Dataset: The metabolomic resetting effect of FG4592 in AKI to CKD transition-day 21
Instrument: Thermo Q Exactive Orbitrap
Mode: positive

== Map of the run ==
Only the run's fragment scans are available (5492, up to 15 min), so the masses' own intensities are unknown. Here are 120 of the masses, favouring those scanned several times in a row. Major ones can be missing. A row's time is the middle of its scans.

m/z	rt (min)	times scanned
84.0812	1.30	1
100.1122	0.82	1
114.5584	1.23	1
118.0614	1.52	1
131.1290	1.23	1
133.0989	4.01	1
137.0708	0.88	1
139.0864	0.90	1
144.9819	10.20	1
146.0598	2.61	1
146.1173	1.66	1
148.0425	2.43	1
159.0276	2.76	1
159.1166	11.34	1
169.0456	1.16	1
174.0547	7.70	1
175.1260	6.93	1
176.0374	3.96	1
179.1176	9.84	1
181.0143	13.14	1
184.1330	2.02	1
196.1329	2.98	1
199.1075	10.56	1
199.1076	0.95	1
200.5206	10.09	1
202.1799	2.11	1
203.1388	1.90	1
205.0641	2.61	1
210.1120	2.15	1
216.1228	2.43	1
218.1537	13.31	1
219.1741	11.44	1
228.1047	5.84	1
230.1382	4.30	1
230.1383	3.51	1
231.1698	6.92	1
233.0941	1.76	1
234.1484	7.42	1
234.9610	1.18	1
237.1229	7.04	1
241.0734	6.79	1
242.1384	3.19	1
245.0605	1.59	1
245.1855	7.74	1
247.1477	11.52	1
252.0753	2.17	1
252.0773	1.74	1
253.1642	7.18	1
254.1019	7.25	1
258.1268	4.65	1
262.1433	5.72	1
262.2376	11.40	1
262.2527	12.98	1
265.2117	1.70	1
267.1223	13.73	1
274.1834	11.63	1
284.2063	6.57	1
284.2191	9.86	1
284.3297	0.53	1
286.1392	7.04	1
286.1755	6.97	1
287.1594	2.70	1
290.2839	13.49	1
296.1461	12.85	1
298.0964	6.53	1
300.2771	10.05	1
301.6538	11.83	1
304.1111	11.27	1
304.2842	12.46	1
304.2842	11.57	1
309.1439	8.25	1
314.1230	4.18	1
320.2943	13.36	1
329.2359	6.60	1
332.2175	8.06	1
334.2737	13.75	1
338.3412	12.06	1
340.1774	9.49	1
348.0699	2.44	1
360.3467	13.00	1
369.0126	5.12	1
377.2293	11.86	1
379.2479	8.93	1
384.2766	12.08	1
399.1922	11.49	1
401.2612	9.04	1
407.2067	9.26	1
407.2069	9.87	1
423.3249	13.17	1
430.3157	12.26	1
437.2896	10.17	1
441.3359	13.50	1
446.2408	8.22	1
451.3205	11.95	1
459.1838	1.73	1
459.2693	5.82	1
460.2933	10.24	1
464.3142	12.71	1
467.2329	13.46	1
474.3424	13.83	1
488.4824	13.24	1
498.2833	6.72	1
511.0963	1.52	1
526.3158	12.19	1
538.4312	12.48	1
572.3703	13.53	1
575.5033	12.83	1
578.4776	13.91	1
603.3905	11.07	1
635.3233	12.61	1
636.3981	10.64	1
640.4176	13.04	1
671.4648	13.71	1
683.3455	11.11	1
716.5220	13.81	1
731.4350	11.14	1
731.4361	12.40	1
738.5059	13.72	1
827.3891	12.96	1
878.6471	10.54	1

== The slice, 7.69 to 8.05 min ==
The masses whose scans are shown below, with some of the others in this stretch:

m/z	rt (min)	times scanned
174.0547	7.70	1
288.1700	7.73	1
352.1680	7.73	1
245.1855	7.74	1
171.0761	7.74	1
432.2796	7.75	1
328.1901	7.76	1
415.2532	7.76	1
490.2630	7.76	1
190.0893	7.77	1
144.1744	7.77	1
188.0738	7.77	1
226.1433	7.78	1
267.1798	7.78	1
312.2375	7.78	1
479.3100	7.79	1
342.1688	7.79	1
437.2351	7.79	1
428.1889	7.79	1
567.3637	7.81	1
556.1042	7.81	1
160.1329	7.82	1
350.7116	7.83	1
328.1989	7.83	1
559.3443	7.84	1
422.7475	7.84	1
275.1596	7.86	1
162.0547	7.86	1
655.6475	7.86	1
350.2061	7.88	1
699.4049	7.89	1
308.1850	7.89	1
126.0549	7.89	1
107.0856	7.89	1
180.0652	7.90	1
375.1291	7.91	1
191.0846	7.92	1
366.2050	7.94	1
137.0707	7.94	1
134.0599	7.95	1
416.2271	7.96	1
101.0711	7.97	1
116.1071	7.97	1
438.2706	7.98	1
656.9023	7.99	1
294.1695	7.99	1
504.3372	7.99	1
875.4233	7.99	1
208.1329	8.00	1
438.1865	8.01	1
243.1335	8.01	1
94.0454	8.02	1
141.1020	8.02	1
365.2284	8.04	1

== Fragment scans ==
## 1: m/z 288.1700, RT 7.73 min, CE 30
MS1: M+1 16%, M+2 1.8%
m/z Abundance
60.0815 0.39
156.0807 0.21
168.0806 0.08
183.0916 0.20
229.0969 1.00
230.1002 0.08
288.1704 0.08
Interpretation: Tentative composition C16H22N3O2+.
Structure candidates for C16H22N3O2 [M]+, most likely first: C[N+](C)(C)CC1NC(C(=O)O)Cc2c1[nH]c1ccccc21 (in silico), p=0.20; none of these, p=0.80
Fragment ions: 288.1704 C16H22N3O2+ precursor; 229.0969 C13H13N2O2+ (loss of C3H9N); 183.0916 C12H11N2+; 168.0806 C12H10N+; 156.0807 C11H10N+; 60.0815 C3H10N+

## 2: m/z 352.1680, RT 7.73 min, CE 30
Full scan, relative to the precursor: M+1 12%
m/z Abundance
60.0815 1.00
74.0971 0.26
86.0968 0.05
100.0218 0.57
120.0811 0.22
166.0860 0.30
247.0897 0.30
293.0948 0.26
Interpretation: Precursor loses C3H9N to 293.0948. Low-mass fragments fit 120.0811 C8H10N+, 86.0968 C5H12N+, 74.0971 C4H12N+, 60.0815 C3H10N+.

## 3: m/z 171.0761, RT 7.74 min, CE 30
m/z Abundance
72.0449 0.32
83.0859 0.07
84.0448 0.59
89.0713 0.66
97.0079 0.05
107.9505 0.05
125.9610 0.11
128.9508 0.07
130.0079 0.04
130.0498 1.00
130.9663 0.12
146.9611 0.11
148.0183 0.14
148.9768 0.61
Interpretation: [M+H-H2O]+ of C7H12N2O4; best candidate, uncertain: Aceglutamide, CC(=O)NC(CCC(N)=O)C(=O)O. The spectrum may be mixed.
Structure candidates for C7H12N2O4 [M+H-H2O]+, most likely first: Aceglutamide, CC(=O)NC(CCC(N)=O)C(=O)O, p=0.55; none of these, p=0.45
Fragment ions: 130.0498 C5H8NO3+ (loss of C2H3N); 89.0713 C3H9N2O+ (loss of C4H2O2); 84.0448 C4H6NO+ (loss of C3H5NO2); 83.0859 C6H11+ (loss of CN2O3); 72.0449 C3H6NO+ (loss of C4H5NO2)

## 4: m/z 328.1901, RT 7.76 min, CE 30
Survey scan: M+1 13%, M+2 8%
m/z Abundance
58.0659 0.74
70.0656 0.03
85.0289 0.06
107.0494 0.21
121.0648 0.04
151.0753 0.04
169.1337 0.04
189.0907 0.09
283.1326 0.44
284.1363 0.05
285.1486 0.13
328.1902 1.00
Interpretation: Tentatively COc1ccc(CC2c3cc(O)c(OC)cc3CC[N+]2(C)C)cc1 or a related isomer (C20H26NO3, [M]+). Class: Isoquinolines and derivatives.
Fragment ions: 328.1902 C20H26NO3+ precursor; 285.1486 C18H21O3+ (loss of C2H5N); 283.1326 C18H19O3+ (loss of C2H7N); 189.0907 C12H13O2+; 151.0753 C9H11O2+; 121.0648 C8H9O+; 107.0494 C7H7O+; 85.0289 C4H5O2+; 70.0656 C4H8N+; 58.0659 C3H8N+

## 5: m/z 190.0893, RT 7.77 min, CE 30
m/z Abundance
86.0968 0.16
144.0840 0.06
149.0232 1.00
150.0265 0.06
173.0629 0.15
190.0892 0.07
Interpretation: Tentative composition C8H16NO2S+. This spectrum alone may not be enough to confirm it. Much of the strong signal is not assigned to this ion. The spectrum may be mixed.

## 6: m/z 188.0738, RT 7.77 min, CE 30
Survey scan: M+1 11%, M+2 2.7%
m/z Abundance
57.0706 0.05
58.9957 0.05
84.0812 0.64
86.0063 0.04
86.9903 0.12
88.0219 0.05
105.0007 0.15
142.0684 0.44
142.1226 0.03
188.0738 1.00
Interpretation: The ion is C8H14NO2S+. Class: Carboxylic acids and derivatives.
Fragment ions: 188.0738 C8H14NO2S+ precursor; 142.0684 C7H12NS+ (loss of CH2O2); 105.0007 C3H5O2S+ (loss of C5H9N); 88.0219 C3H6NS+; 86.9903 C3H3OS+; 86.0063 C3H4NS+; 84.0812 C5H10N+; 58.9957 C2H3S+; 57.0706 C4H9+

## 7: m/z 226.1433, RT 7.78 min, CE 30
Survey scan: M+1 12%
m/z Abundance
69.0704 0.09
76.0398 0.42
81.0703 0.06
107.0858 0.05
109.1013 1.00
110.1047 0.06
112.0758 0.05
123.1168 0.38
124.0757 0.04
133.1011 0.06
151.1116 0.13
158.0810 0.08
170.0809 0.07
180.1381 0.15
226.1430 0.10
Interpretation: The ion is C12H20NO3+. Class: Carboxylic acids and derivatives.
Fragment ions: 226.1430 C12H20NO3+ precursor; 180.1381 C11H18NO+ (loss of CH2O2); 170.0809 C8H12NO3+ (loss of C4H8); 158.0810 C7H12NO3+ (loss of C5H8); 151.1116 C10H15O+ (loss of C2H5NO2); 133.1011 C10H13+ (loss of C2H7NO3); 124.0757 C7H10NO+; 123.1168 C9H15+; 112.0758 C6H10NO+; 109.1013 C8H13+; 107.0858 C8H11+; 81.0703 C6H9+; 76.0398 C2H6NO2+; 69.0704 C5H9+

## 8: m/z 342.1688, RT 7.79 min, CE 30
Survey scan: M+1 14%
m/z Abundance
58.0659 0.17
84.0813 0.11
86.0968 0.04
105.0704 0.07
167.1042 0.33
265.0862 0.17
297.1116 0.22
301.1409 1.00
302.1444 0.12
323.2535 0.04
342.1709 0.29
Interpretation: Precursor loses C2H7N to 297.1116. Low-mass fragments fit 105.0704 C8H9+, 84.0813 C5H10N+.

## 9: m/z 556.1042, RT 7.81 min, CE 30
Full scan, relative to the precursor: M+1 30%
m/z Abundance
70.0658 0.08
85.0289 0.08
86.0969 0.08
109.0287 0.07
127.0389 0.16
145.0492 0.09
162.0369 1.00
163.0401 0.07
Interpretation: Low-mass fragments fit 127.0389 C6H7O3+, 109.0287 C6H5O2+, 86.0969 C5H12N+, 85.0289 C4H5O2+, 70.0658 C4H8N+.

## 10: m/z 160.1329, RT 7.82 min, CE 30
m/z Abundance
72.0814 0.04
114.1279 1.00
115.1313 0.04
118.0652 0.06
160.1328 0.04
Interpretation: The ion is C8H18NO2+. Class: Carboxylic acids and derivatives.
Fragment ions: 160.1328 C8H18NO2+ precursor; 114.1279 C7H16N+ (loss of CH2O2); 72.0814 C4H10N+ (loss of C4H8O2)

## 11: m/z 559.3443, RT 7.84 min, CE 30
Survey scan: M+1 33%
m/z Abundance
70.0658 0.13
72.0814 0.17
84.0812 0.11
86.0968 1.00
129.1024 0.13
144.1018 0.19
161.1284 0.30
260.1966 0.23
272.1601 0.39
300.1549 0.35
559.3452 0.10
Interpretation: Tentative composition C25H47N6O8+. This spectrum alone may not be enough to confirm it.
Structure candidates for C25H46N6O8 [M+H]+, most likely first: CC(C)CC(NC(=O)C(CCC(=O)O)NC(=O)C(C)N)C(=O)NC(C(=O)NC(CCCCN)C(=O)O)C(C)C (in silico), p=0.10; none of these, p=0.90
Fragment ions: 559.3452 C25H47N6O8+ precursor; 300.1549 C11H20N6O4+•; 272.1601 C10H20N6O3+•; 161.1284 C7H17N2O2+; 144.1018 C7H14NO2+; 129.1024 C6H13N2O+; 86.0968 C5H12N+; 84.0812 C5H10N+; 72.0814 C4H10N+; 70.0658 C4H8N+

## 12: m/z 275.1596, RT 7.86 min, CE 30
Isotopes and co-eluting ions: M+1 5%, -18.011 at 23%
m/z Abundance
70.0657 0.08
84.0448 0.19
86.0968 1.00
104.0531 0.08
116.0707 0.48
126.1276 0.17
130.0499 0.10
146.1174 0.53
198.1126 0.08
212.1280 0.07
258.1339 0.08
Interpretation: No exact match. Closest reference: gamma-Glutamylleucine, CC(C)CC(N=C(O)CCC(N)C(=O)O)C(=O)O ([M+H]+ 261.1445), shifted by +14.0157 (+CH2). 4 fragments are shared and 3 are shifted. Ion C12H23N2O5+, neutral C12H22N2O5. The link is tentative.
Fragment ions: 258.1339 C12H20NO5+ (loss of NH3); 212.1280 C11H18NO3+ (loss of CH5NO2); 198.1126 C10H16NO3+ (loss of C2H7NO2); 146.1174 C7H16NO2+; 130.0499 C5H8NO3+; 116.0707 C5H10NO2+; 86.0968 C5H12N+; 84.0448 C4H6NO+; 70.0657 C4H8N+

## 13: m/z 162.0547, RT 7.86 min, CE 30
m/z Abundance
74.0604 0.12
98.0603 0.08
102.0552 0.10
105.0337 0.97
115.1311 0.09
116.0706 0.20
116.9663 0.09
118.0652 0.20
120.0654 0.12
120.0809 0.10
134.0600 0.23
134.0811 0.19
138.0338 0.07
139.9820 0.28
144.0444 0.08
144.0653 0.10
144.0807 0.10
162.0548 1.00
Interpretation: The ion is C9H8NO2+.
Structure candidates, most likely first: 2-phenyloxazol-5(4H)-one, O=C1CN=C(c2ccccc2)O1 as [M+H]+, p=0.10; N-Methylphthalimide, CN1C(=O)c2ccccc2C1=O as [M+H]+, p=0.04; Hippuric acid, O=C(O)CNC(=O)c1ccccc1 as [M+H-H2O]+, p=0.03; none of these, p=0.83
Fragment ions: 162.0548 C9H8NO2+ precursor; 144.0444 C9H6NO+ (loss of H2O); 134.0600 C8H8NO+ (loss of CO); 118.0652 C8H8N+ (loss of CO2); 105.0337 C7H5O+ (loss of C2H3NO)

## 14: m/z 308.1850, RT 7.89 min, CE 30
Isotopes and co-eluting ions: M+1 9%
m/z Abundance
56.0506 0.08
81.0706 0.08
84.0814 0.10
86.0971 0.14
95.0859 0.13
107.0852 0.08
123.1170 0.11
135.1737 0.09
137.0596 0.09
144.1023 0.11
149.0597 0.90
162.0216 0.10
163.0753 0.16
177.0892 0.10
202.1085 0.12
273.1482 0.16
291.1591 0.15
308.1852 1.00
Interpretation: Tentative composition C17H26NO4+.
Fragment ions: 308.1852 C17H26NO4+ precursor; 291.1591 C17H23O4+ (loss of NH3); 273.1482 C17H21O3+ (loss of H2O + NH3); 202.1085 C9H16NO4+; 163.0753 C10H11O2+; 149.0597 C9H9O2+; 144.1023 C7H14NO2+; 137.0596 C8H9O2+; 123.1170 C9H15+; 107.0852 C8H11+; 95.0859 C7H11+; 86.0971 C5H12N+; 84.0814 C5H10N+; 81.0706 C6H9+; 56.0506 C3H6N+

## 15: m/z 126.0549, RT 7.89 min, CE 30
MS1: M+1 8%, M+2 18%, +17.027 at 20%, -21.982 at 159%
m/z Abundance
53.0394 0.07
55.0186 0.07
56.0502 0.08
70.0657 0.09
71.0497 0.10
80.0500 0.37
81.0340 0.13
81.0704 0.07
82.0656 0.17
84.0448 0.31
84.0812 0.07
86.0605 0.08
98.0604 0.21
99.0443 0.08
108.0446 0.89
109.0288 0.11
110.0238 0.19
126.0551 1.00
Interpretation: Ion C6H8NO2+, likely [M+H]+ of C6H7NO2; structure open.
Fragment ions: 126.0551 C6H8NO2+ precursor; 110.0238 C5H4NO2+ (loss of CH4); 109.0288 C6H5O2+ (loss of NH3); 108.0446 C6H6NO+ (loss of H2O); 99.0443 C5H7O2+ (loss of HCN); 98.0604 C5H8NO+ (loss of CO); 84.0448 C4H6NO+ (loss of C2H2O); 82.0656 C5H8N+ (loss of CO2); 81.0340 C5H5O+ (loss of CH3NO); 80.0500 C5H6N+ (loss of CH2O2); 71.0497 C4H7O+ (loss of C2HNO); 70.0657 C4H8N+ (loss of C2O2); 56.0502 C3H6N+ (loss of C3H2O2); 55.0186 C3H3O+ (loss of C3H5NO); 53.0394 C4H5+ (loss of C2H3NO2)

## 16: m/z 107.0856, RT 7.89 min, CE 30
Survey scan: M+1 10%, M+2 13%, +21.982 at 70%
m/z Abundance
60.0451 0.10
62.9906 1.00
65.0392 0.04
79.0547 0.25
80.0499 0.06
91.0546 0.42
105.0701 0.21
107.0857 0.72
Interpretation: The ion is C8H11+.

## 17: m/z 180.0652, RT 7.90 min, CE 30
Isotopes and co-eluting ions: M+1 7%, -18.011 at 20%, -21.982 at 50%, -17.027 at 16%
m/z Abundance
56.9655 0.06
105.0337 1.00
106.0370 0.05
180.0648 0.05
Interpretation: The ion is C9H10NO3+. Class: Benzene and substituted derivatives.
Fragment ions: 180.0648 C9H10NO3+ precursor; 105.0337 C7H5O+ (loss of C2H5NO2)

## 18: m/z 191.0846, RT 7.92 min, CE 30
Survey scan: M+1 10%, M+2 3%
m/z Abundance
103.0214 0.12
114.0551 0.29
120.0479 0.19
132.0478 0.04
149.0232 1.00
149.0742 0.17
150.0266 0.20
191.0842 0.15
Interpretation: The ion is C7H15N2O2S+. Another ion of the same compound would help confirm this. Much of the strong signal is not assigned to this ion.

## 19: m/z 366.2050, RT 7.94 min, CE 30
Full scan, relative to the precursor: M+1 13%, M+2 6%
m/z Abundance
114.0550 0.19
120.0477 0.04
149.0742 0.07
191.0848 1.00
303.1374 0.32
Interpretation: Formula candidates: C15H32N3O5S+ 0.84. If right, neutral C15H31N3O5S, [M+H]+. If C15H32N3O5S+: peaks explained: 303.1374 C13H23N2O4S+, 191.0848 C7H15N2O2S+, 149.0742 C5H13N2OS+, 120.0477 C4H10NOS+, 114.0550 C5H8NO2+.

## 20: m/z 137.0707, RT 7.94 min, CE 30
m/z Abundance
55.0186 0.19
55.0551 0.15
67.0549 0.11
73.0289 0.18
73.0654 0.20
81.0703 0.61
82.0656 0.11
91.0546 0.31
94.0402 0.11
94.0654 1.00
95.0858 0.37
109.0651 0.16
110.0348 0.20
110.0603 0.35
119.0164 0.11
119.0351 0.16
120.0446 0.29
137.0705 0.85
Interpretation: The ion is C7H9N2O+.
Fragment ions: 137.0705 C7H9N2O+ precursor; 120.0446 C7H6NO+ (loss of NH3); 110.0603 C6H8NO+ (loss of HCN); 94.0654 C6H8N+ (loss of HNCO); 82.0656 C5H8N+ (loss of C2HNO); 81.0703 C6H9+ (loss of CN2O); 67.0549 C5H7+ (loss of C2H2N2O); 55.0551 C4H7+ (loss of C3H2N2O); 55.0186 C3H3O+ (loss of C4H6N2)

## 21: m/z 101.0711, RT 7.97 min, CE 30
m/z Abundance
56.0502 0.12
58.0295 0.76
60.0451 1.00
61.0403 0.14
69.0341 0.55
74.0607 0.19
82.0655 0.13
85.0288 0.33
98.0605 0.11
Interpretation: The ion is C4H9N2O+.
Fragment ions: 74.0607 C3H8NO+ (loss of HCN); 60.0451 C2H6NO+ (loss of C2H3N); 58.0295 C2H4NO+ (loss of C2H5N); 56.0502 C3H6N+ (loss of CH3NO)

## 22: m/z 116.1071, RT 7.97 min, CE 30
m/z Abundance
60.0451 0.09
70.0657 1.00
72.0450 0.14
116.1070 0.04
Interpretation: The ion is C6H14NO+.
Fragment ions: 116.1070 C6H14NO+ precursor; 72.0450 C3H6NO+ (loss of C3H8); 70.0657 C4H8N+ (loss of C2H6O); 60.0451 C2H6NO+ (loss of C4H8)

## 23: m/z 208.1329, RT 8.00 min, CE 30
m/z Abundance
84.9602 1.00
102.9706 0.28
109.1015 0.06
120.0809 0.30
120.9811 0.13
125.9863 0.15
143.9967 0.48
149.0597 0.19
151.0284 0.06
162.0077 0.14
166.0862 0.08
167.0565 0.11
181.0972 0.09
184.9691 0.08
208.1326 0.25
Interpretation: Tentative composition C12H18NO2+. This spectrum alone may not be enough to confirm it. Much of the strong signal is not assigned to this ion. The spectrum may be mixed.

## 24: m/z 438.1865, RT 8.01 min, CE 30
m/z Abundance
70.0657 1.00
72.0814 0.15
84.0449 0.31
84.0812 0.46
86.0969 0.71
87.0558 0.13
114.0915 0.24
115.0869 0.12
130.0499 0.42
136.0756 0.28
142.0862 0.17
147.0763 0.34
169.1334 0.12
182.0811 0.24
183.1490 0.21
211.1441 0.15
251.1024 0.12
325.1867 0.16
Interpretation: Ion C20H28N3O8+, likely [M+H]+ of C20H27N3O8; structure open. This scan alone may not settle the call. The spectrum may be mixed.
Structure candidates for C20H27N3O8 [M+H]+, most likely first: CC(=O)NC(C(=O)NC(CC(=O)O)C(=O)NC(Cc1ccc(O)cc1)C(=O)O)C(C)C (in silico), p=0.20; none of these, p=0.80
Fragment ions: 251.1024 C12H15N2O4+; 211.1441 C11H19N2O2+; 183.1490 C10H19N2O+; 182.0811 C9H12NO3+; 169.1334 C9H17N2O+; 147.0763 C5H11N2O3+; 142.0862 C7H12NO2+; 136.0756 C8H10NO+; 130.0499 C5H8NO3+; 115.0869 C5H11N2O+; 114.0915 C6H12NO+; 87.0558 C3H7N2O+; 86.0969 C5H12N+; 84.0812 C5H10N+; 84.0449 C4H6NO+; 72.0814 C4H10N+; 70.0657 C4H8N+

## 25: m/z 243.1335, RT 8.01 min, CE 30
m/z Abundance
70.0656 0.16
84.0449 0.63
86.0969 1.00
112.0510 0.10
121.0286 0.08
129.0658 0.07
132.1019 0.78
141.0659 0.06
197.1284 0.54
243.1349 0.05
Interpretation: The ion is C11H19N2O4+. Class: Carboxylic acids and derivatives.
Fragment ions: 243.1349 C11H19N2O4+ precursor; 197.1284 C10H17N2O2+ (loss of CH2O2); 141.0659 C6H9N2O2+; 132.1019 C6H14NO2+; 129.0658 C5H9N2O2+; 121.0286 C7H5O2+; 86.0969 C5H12N+; 84.0449 C4H6NO+; 70.0656 C4H8N+

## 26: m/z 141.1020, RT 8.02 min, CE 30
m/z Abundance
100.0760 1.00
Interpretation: The ion is C7H13N2O+.
Fragment ions: 100.0760 C5H10NO+ (loss of C2H3N)

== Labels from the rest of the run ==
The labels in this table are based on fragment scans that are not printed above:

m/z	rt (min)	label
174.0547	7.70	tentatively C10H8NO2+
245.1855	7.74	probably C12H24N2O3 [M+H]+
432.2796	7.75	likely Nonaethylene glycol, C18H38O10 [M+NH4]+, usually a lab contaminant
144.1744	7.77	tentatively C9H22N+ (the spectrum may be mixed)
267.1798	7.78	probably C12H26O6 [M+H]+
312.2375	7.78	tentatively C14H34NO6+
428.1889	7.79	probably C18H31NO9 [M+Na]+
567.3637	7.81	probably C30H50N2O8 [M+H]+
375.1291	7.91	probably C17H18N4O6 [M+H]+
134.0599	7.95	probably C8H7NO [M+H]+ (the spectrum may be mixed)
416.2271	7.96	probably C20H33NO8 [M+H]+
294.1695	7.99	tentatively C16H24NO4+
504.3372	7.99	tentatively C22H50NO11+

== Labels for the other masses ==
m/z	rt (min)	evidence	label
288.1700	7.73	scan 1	tentatively C16H22N3O2+
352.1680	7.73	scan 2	unassigned
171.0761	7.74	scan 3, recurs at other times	tentatively Aceglutamide, C7H12N2O4 [M+H-H2O]+ (the spectrum may be mixed) (perhaps background, or a peak's tail)
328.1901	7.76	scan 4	tentatively COc1ccc(CC2c3cc(O)c(OC)cc3CC[N+]2(C)C)cc1 or an isomer, C20H26NO3 [M]+
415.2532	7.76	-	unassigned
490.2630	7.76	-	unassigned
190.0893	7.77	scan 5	tentatively C8H16NO2S+ (the spectrum may be mixed)
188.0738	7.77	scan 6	C8H14NO2S+
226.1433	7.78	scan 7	C12H20NO3+
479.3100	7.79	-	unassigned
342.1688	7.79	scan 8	unassigned
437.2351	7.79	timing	probably [M+Na]+ of the molecule that gives 432.2796 (likely Nonaethylene glycol), usually a lab contaminant
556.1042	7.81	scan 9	unassigned
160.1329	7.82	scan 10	C8H18NO2+
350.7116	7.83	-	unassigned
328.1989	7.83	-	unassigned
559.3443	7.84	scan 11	tentatively C25H47N6O8+
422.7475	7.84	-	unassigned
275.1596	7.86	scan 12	probably C12H22N2O5 [M+H]+
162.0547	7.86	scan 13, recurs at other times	C9H8NO2+ (perhaps background, or a peak's tail)
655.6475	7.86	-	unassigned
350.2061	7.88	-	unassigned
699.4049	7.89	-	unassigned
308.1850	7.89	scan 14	tentatively C17H26NO4+
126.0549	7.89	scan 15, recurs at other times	probably C6H7NO2 [M+H]+ (perhaps background, or a peak's tail)
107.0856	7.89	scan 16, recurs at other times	probably C8H11+ (perhaps background, or a peak's tail)
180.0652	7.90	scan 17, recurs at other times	C9H10NO3+ (perhaps background, or a peak's tail)
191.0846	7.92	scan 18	probably C7H15N2O2S+ (the spectrum may be mixed)
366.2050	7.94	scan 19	unassigned
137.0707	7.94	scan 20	C7H9N2O+
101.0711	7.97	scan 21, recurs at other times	C4H9N2O+ (perhaps background, or a peak's tail)
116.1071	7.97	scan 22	C6H14NO+
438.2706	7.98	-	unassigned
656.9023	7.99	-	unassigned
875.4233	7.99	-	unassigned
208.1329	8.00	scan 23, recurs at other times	tentatively C12H18NO2+ (the spectrum may be mixed) (perhaps background, or a peak's tail)
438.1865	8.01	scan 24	probably C20H27N3O8 [M+H]+ (the spectrum may be mixed)
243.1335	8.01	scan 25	C11H19N2O4+
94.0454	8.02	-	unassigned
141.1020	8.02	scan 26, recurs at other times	C7H13N2O+ (perhaps background, or a peak's tail)
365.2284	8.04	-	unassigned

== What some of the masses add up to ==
- At 7.75 min, 2 masses probably come from one molecule, likely Nonaethylene glycol (C18H38O10), usually a lab contaminant: 432.2796 [M+NH4]+ and 437.2351 [M+Na]+.